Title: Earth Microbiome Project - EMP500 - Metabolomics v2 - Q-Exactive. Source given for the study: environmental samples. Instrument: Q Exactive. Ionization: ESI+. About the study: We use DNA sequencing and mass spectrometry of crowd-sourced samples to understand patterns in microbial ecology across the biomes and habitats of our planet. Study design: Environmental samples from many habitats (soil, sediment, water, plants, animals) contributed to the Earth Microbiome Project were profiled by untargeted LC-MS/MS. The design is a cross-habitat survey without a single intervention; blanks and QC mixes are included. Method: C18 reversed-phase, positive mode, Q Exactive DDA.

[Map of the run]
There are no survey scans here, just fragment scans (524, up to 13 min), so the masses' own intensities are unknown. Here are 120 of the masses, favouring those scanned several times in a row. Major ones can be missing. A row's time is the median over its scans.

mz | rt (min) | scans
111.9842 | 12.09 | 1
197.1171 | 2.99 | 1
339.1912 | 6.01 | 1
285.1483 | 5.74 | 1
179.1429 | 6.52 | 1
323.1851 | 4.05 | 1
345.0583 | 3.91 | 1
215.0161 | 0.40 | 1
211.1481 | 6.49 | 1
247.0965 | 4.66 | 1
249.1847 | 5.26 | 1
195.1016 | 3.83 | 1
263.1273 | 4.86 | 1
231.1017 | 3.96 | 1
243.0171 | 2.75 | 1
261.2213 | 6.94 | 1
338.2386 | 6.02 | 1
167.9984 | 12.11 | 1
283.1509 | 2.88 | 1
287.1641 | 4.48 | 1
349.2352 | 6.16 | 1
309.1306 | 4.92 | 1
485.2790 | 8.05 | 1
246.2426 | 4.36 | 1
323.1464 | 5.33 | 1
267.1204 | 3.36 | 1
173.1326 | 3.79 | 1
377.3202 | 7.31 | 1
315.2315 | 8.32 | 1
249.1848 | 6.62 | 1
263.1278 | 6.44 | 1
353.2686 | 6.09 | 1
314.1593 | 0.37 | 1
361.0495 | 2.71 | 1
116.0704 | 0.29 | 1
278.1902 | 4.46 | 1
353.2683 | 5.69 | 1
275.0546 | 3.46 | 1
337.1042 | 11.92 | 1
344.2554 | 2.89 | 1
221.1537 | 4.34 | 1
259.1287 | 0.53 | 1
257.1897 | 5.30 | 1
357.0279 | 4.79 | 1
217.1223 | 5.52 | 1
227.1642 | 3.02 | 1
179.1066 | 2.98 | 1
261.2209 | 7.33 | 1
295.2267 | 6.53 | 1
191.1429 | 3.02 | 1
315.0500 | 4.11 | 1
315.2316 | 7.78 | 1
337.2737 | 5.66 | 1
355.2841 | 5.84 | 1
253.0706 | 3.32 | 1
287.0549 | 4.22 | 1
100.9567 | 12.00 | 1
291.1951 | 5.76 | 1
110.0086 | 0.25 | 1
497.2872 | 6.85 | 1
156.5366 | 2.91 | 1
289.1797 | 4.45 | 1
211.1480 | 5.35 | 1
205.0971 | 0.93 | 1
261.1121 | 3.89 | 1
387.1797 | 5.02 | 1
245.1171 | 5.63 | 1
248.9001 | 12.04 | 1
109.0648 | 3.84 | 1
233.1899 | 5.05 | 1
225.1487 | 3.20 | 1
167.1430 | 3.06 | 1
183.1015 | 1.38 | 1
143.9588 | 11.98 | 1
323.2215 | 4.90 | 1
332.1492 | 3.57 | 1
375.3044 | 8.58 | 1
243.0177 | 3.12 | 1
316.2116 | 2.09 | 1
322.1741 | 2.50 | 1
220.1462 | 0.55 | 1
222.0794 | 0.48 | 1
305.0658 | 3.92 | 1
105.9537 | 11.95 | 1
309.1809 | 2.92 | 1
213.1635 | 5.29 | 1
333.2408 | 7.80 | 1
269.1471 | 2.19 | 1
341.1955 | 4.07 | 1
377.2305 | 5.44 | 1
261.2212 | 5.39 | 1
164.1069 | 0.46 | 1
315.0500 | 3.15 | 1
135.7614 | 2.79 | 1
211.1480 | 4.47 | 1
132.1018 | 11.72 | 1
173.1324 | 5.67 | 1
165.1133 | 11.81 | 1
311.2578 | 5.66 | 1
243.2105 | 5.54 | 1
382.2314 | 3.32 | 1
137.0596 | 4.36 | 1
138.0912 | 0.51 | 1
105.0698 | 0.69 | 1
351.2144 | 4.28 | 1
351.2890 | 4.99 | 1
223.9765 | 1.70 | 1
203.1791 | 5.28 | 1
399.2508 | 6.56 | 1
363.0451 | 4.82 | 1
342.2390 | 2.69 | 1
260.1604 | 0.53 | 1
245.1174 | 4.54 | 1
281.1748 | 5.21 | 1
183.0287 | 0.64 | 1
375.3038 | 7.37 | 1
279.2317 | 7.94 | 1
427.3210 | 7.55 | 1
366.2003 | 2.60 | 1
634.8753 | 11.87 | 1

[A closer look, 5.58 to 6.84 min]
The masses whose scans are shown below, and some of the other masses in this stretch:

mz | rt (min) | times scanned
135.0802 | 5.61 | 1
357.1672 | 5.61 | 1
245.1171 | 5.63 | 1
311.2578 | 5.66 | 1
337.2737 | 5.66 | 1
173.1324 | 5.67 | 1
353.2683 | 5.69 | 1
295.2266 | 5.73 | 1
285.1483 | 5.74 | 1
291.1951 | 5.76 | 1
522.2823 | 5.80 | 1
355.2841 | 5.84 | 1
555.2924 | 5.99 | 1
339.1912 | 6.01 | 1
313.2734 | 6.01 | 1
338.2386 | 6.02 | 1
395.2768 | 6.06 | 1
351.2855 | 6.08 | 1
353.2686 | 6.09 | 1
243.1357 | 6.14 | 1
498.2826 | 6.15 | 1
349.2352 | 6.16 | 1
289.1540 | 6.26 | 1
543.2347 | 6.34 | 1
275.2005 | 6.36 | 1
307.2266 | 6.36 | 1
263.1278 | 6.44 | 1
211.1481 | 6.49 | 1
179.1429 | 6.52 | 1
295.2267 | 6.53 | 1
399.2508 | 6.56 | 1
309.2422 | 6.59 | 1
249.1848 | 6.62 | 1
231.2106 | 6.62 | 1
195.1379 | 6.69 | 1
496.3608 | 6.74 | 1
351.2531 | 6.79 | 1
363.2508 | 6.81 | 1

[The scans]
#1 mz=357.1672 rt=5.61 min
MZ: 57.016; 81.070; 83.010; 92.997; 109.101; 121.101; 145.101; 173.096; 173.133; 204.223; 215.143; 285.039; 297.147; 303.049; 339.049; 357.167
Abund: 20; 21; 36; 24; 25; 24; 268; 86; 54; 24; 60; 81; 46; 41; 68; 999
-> Tentative composition C19H26NaO5+. Estimated probability 0.56.
Assigned peaks: 81.070 = C6H9+; 83.010 = C2H4NaO2+; 109.101 = C8H13+; 121.101 = C9H13+; 145.101 = C11H13+; 173.096 = C12H13O+; 173.133 = C13H17+; 215.143 = C15H19O+; 357.167 = C19H26NaO5+ (precursor)

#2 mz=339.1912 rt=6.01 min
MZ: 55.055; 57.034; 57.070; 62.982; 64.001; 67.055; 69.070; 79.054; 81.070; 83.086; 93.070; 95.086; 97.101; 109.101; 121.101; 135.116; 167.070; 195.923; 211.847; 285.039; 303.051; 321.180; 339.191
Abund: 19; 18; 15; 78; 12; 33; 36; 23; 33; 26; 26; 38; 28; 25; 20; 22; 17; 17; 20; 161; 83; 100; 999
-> Precursor loses H2O to 321.180. Low-mass fragments fit 167.070 C9H11O3+, 121.101 C9H13+, 109.101 C8H13+, 97.101 C7H13+, 95.086 C7H11+, 93.070 C7H9+, 83.086 C6H11+, 81.070 C6H9+, 79.054 C6H7+, 69.070 C5H9+, 57.034 C3H5O+. No confident formula. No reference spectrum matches.

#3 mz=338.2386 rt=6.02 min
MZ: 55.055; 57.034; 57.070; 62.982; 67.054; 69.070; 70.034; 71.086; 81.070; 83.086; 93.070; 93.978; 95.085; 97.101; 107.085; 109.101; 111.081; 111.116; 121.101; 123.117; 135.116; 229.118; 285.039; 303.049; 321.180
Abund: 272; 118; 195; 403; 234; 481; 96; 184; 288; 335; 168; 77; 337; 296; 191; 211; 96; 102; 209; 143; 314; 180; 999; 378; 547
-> Low-mass fragments fit 135.116 C10H15+, 123.117 C9H15+, 121.101 C9H13+, 111.081 C7H11O+, 109.101 C8H13+, 107.085 C8H11+, 97.101 C7H13+, 95.085 C7H11+, 93.070 C7H9+, 83.086 C6H11+, 81.070 C6H9+, 71.086 C5H11+, 69.070 C5H9+, 67.054 C5H7+, 57.034 C3H5O+, 55.055 C4H7+. No confident formula. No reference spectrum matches.

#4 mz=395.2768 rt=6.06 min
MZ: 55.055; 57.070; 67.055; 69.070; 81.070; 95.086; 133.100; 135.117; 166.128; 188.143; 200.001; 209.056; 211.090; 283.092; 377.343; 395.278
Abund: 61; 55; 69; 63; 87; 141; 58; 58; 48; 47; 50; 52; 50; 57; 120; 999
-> Tentative composition C21H40NaO5+. This ion alone may not settle the call. Estimated probability 0.79.
Assigned peaks: 55.055 = C4H7+; 57.070 = C4H9+; 67.055 = C5H7+; 69.070 = C5H9+; 81.070 = C6H9+; 95.086 = C7H11+; 133.100 = C10H13+; 135.117 = C10H15+; 395.278 = C21H40NaO5+ (precursor)

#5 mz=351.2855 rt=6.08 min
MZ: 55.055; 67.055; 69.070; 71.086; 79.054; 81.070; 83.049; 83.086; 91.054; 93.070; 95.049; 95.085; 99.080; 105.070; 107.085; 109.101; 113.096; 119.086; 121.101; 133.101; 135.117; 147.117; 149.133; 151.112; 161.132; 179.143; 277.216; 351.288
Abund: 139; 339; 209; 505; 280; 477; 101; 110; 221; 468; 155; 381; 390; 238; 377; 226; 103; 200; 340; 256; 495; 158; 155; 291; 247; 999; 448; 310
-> Low-mass fragments fit 151.112 C10H15O+, 149.133 C11H17+, 147.117 C11H15+, 135.117 C10H15+, 133.101 C10H13+, 121.101 C9H13+, 119.086 C9H11+, 113.096 C7H13O+, 109.101 C8H13+, 107.085 C8H11+, 105.070 C8H9+, 99.080 C6H11O+, 95.085 C7H11+, 95.049 C6H7O+, 93.070 C7H9+, 91.054 C7H7+, 83.086 C6H11+, 83.049 C5H7O+, 81.070 C6H9+, 79.054 C6H7+, 71.086 C5H11+, 69.070 C5H9+, 67.055 C5H7+. Often a marker: 91.054 (benzyl or tropylium); isomers are possible. Formula candidates: C17H39N2O5+, score 0.09. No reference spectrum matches.

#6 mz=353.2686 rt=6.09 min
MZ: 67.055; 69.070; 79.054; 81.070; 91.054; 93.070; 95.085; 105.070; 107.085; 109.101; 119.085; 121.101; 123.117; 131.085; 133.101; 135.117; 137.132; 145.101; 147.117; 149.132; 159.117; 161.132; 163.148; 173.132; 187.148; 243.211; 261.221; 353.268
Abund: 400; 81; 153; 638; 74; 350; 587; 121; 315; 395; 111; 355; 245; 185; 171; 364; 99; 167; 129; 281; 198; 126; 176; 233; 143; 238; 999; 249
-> A weak lead: MG 18:3, C21H36O4, [M+H]+. Estimated probability 0.57.
Assigned peaks: 67.055 = C5H7+; 69.070 = C5H9+; 79.054 = C6H7+; 81.070 = C6H9+; 91.054 = C7H7+; 93.070 = C7H9+; 95.085 = C7H11+; 105.070 = C8H9+; 107.085 = C8H11+; 109.101 = C8H13+; 119.085 = C9H11+; 121.101 = C9H13+; 123.117 = C9H15+; 131.085 = C10H11+; 133.101 = C10H13+; 135.117 = C10H15+; 137.132 = C10H17+; 145.101 = C11H13+; 147.117 = C11H15+; 149.132 = C11H17+; 159.117 = C12H15+; 161.132 = C12H17+; 163.148 = C12H19+; 173.132 = C13H17+; 187.148 = C14H19+; 243.211 = C18H27+; 261.221 = C18H29O+ (loss of C3H8O3); 353.268 = C21H37O4+ (precursor)

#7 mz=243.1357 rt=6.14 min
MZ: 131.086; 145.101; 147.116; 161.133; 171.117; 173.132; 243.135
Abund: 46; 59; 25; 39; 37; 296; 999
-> Tentative composition C14H20NaO2+. This ion alone may not settle the call. Estimated probability 0.70.
Assigned peaks: 131.086 = C10H11+; 145.101 = C11H13+ (loss of C3H7NaO2); 147.116 = C11H15+ (loss of C3H5NaO2); 161.133 = C12H17+ (loss of C2H3NaO2); 171.117 = C13H15+; 173.132 = C13H17+ (loss of CH3NaO2); 243.135 = C14H20NaO2+ (precursor)

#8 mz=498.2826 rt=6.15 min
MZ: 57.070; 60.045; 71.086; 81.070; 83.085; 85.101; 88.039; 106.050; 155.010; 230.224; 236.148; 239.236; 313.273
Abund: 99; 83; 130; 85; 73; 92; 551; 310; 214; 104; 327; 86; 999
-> A weak lead: LPS 16:0, C22H44NO9P, [M+H]+. Estimated probability 0.52.
Assigned peaks: 57.070 = C4H9+; 60.045 = C2H6NO+; 71.086 = C5H11+; 81.070 = C6H9+; 83.085 = C6H11+; 85.101 = C6H13+; 88.039 = C3H6NO2+; 106.050 = C3H8NO3+; 155.010 = C3H8O5P+; 239.236 = C16H31O+; 313.273 = C19H37O3+

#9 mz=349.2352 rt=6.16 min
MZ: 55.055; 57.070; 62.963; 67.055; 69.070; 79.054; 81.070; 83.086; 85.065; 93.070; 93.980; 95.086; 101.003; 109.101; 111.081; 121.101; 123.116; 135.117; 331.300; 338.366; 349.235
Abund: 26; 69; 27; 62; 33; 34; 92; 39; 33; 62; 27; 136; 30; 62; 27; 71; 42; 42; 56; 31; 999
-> Likely formula C19H34O4 ([M+Na]+, ion C19H34NaO4+). Estimated probability 0.70.
Assigned peaks: 55.055 = C4H7+; 57.070 = C4H9+; 67.055 = C5H7+; 69.070 = C5H9+; 79.054 = C6H7+; 81.070 = C6H9+; 83.086 = C6H11+; 85.065 = C5H9O+; 93.070 = C7H9+; 95.086 = C7H11+; 109.101 = C8H13+; 111.081 = C7H11O+; 121.101 = C9H13+; 123.116 = C9H15+; 135.117 = C10H15+; 349.235 = C19H34NaO4+ (precursor)

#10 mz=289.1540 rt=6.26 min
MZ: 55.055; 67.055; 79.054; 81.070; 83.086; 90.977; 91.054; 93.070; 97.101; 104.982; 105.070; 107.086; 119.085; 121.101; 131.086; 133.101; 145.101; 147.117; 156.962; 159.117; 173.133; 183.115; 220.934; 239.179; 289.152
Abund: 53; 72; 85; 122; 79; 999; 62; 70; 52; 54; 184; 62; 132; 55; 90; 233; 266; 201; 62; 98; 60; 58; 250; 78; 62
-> Tentative composition C12H27NaO4P+. A better scan would help confirm this.

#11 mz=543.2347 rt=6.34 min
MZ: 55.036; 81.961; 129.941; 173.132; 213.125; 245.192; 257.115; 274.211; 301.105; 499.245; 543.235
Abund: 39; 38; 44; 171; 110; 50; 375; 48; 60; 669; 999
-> Precursor loses CO2 to 499.245. Low-mass fragments fit 173.132 C13H17+. Formula candidates: C31H36NaO7+, score 0.38. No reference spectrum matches.

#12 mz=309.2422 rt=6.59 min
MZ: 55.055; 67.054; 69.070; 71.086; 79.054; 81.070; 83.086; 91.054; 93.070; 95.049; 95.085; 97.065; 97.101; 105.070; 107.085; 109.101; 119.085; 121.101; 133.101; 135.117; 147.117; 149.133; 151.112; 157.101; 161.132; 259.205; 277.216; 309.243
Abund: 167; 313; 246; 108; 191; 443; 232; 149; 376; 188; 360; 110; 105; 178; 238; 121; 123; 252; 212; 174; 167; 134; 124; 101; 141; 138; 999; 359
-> Likely the lipid FA 18:3;O methyl ester (C19H32O3, [M+H]+). Estimated probability 0.73.
Assigned peaks: 55.055 = C4H7+; 67.054 = C5H7+; 69.070 = C5H9+; 71.086 = C5H11+; 79.054 = C6H7+; 81.070 = C6H9+; 83.086 = C6H11+; 91.054 = C7H7+; 93.070 = C7H9+; 95.049 = C6H7O+; 95.085 = C7H11+; 97.065 = C6H9O+; 97.101 = C7H13+; 105.070 = C8H9+; 107.085 = C8H11+; 109.101 = C8H13+; 119.085 = C9H11+; 121.101 = C9H13+; 133.101 = C10H13+; 135.117 = C10H15+; 147.117 = C11H15+; 149.133 = C11H17+; 151.112 = C10H15O+; 157.101 = C12H13+; 161.132 = C12H17+; 259.205 = C18H27O+; 277.216 = C18H29O2+ (loss of CH4O); 309.243 = C19H33O3+ (precursor)

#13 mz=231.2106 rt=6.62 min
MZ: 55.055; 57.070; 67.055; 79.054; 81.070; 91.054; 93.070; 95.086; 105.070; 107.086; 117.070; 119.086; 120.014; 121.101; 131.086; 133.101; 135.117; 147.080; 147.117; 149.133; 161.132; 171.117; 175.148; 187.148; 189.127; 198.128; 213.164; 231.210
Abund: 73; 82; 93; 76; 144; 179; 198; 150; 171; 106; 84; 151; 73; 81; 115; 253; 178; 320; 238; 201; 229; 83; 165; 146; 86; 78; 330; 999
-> Composition C17H27+; not identified further. Estimated probability 1.00.
Assigned peaks: 55.055 = C4H7+; 57.070 = C4H9+; 67.055 = C5H7+; 79.054 = C6H7+; 81.070 = C6H9+; 91.054 = C7H7+; 93.070 = C7H9+; 95.086 = C7H11+; 105.070 = C8H9+; 107.086 = C8H11+; 117.070 = C9H9+; 119.086 = C9H11+; 121.101 = C9H13+; 131.086 = C10H11+; 133.101 = C10H13+ (loss of C7H14); 135.117 = C10H15+ (loss of C7H12); 147.117 = C11H15+ (loss of C6H12); 149.133 = C11H17+ (loss of C6H10); 161.132 = C12H17+ (loss of C5H10); 175.148 = C13H19+ (loss of C4H8); 187.148 = C14H19+ (loss of C3H8); 231.210 = C17H27+ (precursor)

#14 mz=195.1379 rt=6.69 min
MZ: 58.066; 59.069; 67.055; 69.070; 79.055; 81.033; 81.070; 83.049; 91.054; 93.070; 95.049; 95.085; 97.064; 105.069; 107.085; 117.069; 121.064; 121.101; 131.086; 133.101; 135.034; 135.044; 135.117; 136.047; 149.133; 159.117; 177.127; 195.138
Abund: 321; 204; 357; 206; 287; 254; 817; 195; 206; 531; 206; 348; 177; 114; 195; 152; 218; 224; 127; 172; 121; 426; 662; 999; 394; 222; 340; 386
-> Composition C12H19O2+; not identified further. Estimated probability 1.00.
Assigned peaks: 67.055 = C5H7+; 69.070 = C5H9+; 79.055 = C6H7+; 81.033 = C5H5O+; 81.070 = C6H9+; 83.049 = C5H7O+; 91.054 = C7H7+; 93.070 = C7H9+; 95.049 = C6H7O+; 95.085 = C7H11+; 97.064 = C6H9O+ (loss of C6H10O); 105.069 = C8H9+ (loss of C4H10O2); 107.085 = C8H11+ (loss of C4H8O2); 117.069 = C9H9+; 121.064 = C8H9O+ (loss of C4H10O); 121.101 = C9H13+ (loss of C3H6O2); 131.086 = C10H11+; 133.101 = C10H13+ (loss of C2H6O2); 135.117 = C10H15+ (loss of C2H4O2); 149.133 = C11H17+ (loss of CH2O2); 159.117 = C12H15+ (loss of 2 H2O); 177.127 = C12H17O+ (loss of H2O); 195.138 = C12H19O2+ (precursor)

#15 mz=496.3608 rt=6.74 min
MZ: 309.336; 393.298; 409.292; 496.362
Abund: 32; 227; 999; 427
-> Tentative composition C26H51NNaO6+. A better scan would help confirm this. Estimated probability 0.74.
Assigned peaks: 393.298 = C22H42NaO4+; 409.292 = C22H42NaO5+ (loss of C4H9NO); 496.362 = C26H51NNaO6+ (precursor)

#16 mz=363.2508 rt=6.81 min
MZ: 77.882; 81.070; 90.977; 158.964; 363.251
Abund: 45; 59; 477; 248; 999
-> Composition C20H36NaO4+; not identified further. A better scan would help confirm this.

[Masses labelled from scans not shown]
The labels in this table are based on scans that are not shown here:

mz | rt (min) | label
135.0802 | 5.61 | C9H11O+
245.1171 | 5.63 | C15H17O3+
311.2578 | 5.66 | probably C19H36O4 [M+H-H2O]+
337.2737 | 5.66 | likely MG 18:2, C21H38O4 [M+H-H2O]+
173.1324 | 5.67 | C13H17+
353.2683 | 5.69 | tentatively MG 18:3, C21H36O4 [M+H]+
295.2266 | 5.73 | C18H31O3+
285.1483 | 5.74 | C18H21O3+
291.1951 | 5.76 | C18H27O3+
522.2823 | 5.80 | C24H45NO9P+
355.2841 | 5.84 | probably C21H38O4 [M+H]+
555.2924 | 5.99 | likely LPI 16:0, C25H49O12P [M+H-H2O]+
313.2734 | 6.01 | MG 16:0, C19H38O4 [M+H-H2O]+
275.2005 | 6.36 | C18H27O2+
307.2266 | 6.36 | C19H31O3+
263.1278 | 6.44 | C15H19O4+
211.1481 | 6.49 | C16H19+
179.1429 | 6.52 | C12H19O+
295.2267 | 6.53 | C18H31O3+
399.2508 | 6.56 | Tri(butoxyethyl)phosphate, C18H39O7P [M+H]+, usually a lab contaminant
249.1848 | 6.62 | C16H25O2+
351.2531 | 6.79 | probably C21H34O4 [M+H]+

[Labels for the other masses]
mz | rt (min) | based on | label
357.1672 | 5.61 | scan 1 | tentatively C19H26NaO5+
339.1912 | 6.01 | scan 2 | no label
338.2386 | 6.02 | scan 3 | no label
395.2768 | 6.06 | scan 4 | tentatively C21H40NaO5+
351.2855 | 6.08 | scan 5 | no label
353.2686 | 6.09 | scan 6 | tentatively MG 18:3, C21H36O4 [M+H]+
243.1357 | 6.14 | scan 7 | tentatively C14H20NaO2+
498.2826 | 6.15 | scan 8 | tentatively LPS 16:0, C22H44NO9P [M+H]+
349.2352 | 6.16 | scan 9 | probably C19H34O4 [M+Na]+
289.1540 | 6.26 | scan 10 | tentatively C12H27NaO4P+
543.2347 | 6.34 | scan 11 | no label
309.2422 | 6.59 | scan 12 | likely FA 18:3;O methyl ester, C19H32O3 [M+H]+
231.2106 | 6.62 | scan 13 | C17H27+
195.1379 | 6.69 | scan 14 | C12H19O2+
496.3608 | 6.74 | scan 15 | tentatively C26H51NNaO6+
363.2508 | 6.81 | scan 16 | probably C20H36NaO4+